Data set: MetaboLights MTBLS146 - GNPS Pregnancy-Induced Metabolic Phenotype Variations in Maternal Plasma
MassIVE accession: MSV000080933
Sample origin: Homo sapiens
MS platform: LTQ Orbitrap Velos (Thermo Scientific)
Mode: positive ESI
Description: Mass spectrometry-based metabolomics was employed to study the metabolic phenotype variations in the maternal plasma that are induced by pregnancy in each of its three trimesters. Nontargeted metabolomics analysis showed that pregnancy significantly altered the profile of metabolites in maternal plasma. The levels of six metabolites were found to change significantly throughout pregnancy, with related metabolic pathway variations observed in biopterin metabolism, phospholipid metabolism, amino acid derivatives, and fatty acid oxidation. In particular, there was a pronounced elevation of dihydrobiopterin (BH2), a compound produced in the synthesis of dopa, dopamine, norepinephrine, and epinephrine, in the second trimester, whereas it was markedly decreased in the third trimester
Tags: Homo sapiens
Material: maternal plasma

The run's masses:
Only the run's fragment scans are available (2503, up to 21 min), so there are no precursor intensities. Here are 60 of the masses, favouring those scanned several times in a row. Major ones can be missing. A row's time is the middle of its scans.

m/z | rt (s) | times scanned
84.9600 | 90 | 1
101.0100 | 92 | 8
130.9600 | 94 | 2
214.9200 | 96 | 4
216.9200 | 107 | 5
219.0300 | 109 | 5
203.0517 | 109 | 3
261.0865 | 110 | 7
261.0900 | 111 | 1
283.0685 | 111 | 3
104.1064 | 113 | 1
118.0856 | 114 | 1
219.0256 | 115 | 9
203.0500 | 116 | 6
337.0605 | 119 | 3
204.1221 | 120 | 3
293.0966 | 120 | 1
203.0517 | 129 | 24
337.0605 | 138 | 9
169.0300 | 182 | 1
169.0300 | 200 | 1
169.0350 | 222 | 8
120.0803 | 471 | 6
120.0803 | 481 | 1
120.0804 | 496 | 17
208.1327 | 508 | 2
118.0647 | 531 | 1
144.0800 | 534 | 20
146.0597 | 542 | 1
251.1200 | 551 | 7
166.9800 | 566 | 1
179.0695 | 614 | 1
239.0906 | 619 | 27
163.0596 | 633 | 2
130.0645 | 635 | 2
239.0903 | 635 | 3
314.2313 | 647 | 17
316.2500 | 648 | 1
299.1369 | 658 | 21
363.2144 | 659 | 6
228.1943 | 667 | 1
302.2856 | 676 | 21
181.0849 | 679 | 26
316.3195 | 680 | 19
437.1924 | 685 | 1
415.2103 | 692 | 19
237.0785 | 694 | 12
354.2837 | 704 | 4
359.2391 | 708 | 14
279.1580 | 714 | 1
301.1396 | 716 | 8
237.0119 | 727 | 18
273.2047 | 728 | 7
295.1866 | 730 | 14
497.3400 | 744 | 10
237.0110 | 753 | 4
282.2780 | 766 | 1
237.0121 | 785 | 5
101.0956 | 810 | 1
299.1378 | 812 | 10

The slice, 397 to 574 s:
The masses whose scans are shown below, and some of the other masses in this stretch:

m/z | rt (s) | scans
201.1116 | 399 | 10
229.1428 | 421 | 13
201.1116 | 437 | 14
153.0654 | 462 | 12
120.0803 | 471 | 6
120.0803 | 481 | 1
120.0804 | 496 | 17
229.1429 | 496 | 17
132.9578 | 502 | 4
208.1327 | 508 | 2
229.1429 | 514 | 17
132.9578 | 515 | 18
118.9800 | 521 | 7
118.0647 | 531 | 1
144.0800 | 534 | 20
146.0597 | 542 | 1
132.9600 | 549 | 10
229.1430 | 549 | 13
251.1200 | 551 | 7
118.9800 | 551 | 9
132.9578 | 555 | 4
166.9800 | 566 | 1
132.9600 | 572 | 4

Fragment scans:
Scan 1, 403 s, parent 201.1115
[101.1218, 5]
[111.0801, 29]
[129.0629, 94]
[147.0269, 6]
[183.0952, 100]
Tentative composition C10H17O4+. This scan alone may not settle the call. Some main peaks are unassigned, so the spectrum may be mixed.

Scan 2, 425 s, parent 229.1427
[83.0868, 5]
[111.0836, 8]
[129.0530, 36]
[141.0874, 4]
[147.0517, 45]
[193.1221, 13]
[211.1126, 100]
Tentative composition C12H21O4+. This scan alone may not settle the call. Some main peaks are unassigned, so the spectrum may be mixed.

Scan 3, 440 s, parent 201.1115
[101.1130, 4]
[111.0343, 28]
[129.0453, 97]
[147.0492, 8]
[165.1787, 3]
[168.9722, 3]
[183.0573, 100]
Tentative composition C10H17O4+. This scan alone may not settle the call. Some main peaks are unassigned, so the spectrum may be mixed.

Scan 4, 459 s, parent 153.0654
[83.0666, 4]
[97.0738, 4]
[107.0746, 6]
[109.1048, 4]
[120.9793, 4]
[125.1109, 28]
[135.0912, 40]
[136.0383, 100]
Tentative composition C7H9N2O2+. Estimated probability 0.63.
Peak formulas, by exact mass: 136.0383 = C7H6NO2+ loss of NH3
Structure candidates for C7H8N2O2 [M+H]+, most likely first: 19% N1-Methyl-4-pyridone-3-carboxamide, Cn1ccc(=O)c(C(N)=O)c1; 81% other

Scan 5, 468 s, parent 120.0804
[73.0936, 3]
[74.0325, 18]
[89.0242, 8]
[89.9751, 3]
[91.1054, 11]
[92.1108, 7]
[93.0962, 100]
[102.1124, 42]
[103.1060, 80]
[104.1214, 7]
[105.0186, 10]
Tentative composition C8H10N+. This scan alone may not settle the call. Some main peaks are unassigned, so the spectrum may be mixed.

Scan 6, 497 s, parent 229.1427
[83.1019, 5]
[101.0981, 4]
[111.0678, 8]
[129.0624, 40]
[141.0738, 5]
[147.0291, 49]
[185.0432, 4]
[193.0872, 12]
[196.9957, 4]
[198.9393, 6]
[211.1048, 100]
Tentative composition C12H21O4+. This scan alone may not settle the call. Some main peaks are unassigned, so the spectrum may be mixed.

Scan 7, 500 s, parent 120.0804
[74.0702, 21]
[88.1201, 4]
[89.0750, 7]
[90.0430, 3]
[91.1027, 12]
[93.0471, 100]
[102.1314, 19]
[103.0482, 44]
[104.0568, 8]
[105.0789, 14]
Tentative composition C8H10N+. This scan alone may not settle the call. Some main peaks are unassigned, so the spectrum may be mixed.

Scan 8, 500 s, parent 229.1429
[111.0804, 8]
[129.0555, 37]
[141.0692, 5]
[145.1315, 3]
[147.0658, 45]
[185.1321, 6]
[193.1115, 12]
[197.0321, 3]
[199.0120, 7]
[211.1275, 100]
Tentative composition C12H21O4+. This scan alone may not settle the call. Some main peaks are unassigned, so the spectrum may be mixed.

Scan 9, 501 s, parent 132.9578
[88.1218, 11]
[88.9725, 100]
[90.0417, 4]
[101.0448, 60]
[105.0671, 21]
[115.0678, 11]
Reads as inorganic or metal-containing ion. This scan alone may not settle the call. Estimated probability 0.68.

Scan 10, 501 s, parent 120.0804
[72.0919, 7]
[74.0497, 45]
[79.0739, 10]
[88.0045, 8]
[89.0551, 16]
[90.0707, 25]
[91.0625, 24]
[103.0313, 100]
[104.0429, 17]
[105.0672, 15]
Tentative composition C8H10N+. This scan alone may not settle the call. Some main peaks are unassigned, so the spectrum may be mixed.

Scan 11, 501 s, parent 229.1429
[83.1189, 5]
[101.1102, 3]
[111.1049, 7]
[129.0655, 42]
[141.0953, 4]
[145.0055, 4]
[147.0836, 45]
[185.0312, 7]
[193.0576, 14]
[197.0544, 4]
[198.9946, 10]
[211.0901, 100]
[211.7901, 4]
Tentative composition C12H21O4+. This scan alone may not settle the call. Some main peaks are unassigned, so the spectrum may be mixed.

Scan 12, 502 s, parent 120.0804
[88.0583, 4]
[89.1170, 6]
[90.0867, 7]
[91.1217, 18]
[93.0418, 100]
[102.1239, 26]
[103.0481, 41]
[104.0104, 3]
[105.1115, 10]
Tentative composition C8H10N+. This scan alone may not settle the call. Some main peaks are unassigned, so the spectrum may be mixed.

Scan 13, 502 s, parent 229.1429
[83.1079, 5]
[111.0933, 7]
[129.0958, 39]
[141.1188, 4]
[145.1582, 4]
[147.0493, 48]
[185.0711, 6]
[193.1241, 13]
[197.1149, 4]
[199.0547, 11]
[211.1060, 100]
Tentative composition C12H21O4+. This scan alone may not settle the call. Some main peaks are unassigned, so the spectrum may be mixed.

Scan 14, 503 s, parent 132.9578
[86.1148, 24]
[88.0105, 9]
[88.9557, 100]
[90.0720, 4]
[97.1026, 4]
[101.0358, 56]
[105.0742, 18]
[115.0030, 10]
Reads as inorganic or metal-containing ion. This scan alone may not settle the call. Estimated probability 0.67.

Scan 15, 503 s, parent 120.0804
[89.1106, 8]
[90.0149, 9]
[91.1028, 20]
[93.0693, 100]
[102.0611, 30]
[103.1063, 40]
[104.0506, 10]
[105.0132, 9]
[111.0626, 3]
Tentative composition C8H10N+. This scan alone may not settle the call. Estimated probability 0.64.
Peak formulas, by exact mass: 93.0693 = C7H9+ loss of HCN; 104.0506 = C7H6N+ loss of CH4

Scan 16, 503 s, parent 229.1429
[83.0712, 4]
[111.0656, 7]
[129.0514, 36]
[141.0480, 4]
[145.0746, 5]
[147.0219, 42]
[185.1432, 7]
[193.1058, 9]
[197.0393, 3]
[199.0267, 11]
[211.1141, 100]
Tentative composition C12H21O4+. This scan alone may not settle the call. Some main peaks are unassigned, so the spectrum may be mixed.

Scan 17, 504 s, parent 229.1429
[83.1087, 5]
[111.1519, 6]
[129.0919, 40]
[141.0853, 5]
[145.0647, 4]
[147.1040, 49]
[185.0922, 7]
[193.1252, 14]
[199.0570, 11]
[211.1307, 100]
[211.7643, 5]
Tentative composition C12H21O4+. This scan alone may not settle the call.

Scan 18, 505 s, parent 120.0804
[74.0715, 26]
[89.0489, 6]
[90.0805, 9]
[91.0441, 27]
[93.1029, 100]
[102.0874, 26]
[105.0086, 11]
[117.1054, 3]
Tentative composition C8H10N+. This scan alone may not settle the call. Some main peaks are unassigned, so the spectrum may be mixed.

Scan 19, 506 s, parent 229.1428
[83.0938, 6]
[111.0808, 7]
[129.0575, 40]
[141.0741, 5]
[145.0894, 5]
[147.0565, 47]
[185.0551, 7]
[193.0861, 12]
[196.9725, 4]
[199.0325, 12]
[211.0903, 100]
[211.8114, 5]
Ion formula C12H21O4+; adduct and structure open. This scan alone may not settle the call. Some main peaks are unassigned, so the spectrum may be mixed.

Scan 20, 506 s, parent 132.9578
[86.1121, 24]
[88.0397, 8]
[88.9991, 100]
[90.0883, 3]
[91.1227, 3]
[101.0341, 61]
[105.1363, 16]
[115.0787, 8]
Reads as inorganic or metal-containing ion. This scan alone may not settle the call. Estimated probability 0.68.

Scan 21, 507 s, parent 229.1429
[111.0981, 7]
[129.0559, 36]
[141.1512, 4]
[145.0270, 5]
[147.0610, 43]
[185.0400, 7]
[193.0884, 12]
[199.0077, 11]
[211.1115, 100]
Ion formula C12H21O4+; adduct and structure open. This scan alone may not settle the call. Some main peaks are unassigned, so the spectrum may be mixed.

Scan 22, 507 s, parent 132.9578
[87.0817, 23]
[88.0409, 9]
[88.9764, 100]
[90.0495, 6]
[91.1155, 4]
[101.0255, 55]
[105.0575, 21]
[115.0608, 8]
Reads as inorganic or metal-containing ion. This scan alone may not settle the call. Estimated probability 0.71.

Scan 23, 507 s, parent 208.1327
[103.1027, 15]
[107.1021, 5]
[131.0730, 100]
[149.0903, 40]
Tentative composition C12H18NO2+. This scan alone may not settle the call. Estimated probability 0.86.

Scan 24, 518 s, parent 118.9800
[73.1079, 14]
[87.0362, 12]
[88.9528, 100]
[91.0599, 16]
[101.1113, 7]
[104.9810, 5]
Reads as inorganic or metal-containing ion. This scan alone may not settle the call. Estimated probability 0.78.

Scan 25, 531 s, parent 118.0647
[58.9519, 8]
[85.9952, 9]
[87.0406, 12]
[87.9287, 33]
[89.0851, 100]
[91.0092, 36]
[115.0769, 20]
Tentative composition C8H8N+. This scan alone may not settle the call. Some main peaks are unassigned, so the spectrum may be mixed.

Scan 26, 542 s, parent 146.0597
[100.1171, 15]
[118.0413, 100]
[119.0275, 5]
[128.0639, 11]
Tentative composition C9H8NO+. This scan alone may not settle the call. Estimated probability 0.70.

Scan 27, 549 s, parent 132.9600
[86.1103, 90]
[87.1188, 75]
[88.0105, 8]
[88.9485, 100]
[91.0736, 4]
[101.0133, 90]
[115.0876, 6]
Reads as inorganic or metal-containing ion. This scan alone may not settle the call. Estimated probability 0.78.

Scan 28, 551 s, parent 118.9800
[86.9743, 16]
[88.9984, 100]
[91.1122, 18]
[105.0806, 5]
Reads as inorganic or metal-containing ion. This scan alone may not settle the call. Estimated probability 0.78.

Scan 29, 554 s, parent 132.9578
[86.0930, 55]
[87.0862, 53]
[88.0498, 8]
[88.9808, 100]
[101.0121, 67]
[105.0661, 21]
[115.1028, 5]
Reads as inorganic or metal-containing ion. This scan alone may not settle the call. Estimated probability 0.70.

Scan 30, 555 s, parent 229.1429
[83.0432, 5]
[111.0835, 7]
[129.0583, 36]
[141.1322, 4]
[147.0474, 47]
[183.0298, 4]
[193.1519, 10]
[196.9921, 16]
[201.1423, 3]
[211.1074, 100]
Tentative composition C12H21O4+. This scan alone may not settle the call. Some main peaks are unassigned, so the spectrum may be mixed.

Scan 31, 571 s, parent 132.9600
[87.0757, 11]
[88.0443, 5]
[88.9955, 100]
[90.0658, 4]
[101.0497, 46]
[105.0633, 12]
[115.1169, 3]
Reads as inorganic or metal-containing ion. This scan alone may not settle the call. Estimated probability 0.78.

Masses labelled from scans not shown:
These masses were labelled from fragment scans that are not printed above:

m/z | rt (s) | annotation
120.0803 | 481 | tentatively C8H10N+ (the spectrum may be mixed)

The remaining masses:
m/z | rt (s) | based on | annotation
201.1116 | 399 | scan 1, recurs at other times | tentatively C10H17O4+ (the spectrum may be mixed) (perhaps background, or a peak's tail)
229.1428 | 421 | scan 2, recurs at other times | tentatively C12H21O4+ (the spectrum may be mixed) (perhaps background, or a peak's tail)
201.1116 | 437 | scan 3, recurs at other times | tentatively C10H17O4+ (the spectrum may be mixed) (perhaps background, or a peak's tail)
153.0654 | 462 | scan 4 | tentatively C7H9N2O2+
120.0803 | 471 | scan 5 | tentatively C8H10N+ (the spectrum may be mixed)
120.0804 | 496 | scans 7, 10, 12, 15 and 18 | tentatively C8H10N+ (the spectrum may be mixed)
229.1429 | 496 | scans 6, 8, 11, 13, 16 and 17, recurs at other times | tentatively C12H21O4+ (the spectrum may be mixed) (perhaps background, or a peak's tail)
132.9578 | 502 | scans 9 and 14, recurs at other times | probably an inorganic or metal-containing ion (perhaps background, or a peak's tail)
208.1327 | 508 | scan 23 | tentatively C12H18NO2+
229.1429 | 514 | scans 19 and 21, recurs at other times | probably C12H21O4+ (the spectrum may be mixed) (perhaps background, or a peak's tail)
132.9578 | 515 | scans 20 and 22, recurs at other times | probably an inorganic or metal-containing ion (perhaps background, or a peak's tail)
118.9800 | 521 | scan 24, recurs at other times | probably an inorganic or metal-containing ion (perhaps background, or a peak's tail)
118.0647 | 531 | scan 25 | tentatively C8H8N+ (the spectrum may be mixed)
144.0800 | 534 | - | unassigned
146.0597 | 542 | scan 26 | tentatively C9H8NO+
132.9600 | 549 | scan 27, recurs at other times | probably an inorganic or metal-containing ion (perhaps background, or a peak's tail)
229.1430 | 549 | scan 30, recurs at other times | tentatively C12H21O4+ (the spectrum may be mixed) (perhaps background, or a peak's tail)
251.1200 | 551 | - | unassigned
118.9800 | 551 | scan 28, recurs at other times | probably an inorganic or metal-containing ion (perhaps background, or a peak's tail)
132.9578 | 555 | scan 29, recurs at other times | probably an inorganic or metal-containing ion (perhaps background, or a peak's tail)
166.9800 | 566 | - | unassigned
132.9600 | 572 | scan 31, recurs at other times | probably an inorganic or metal-containing ion (perhaps background, or a peak's tail)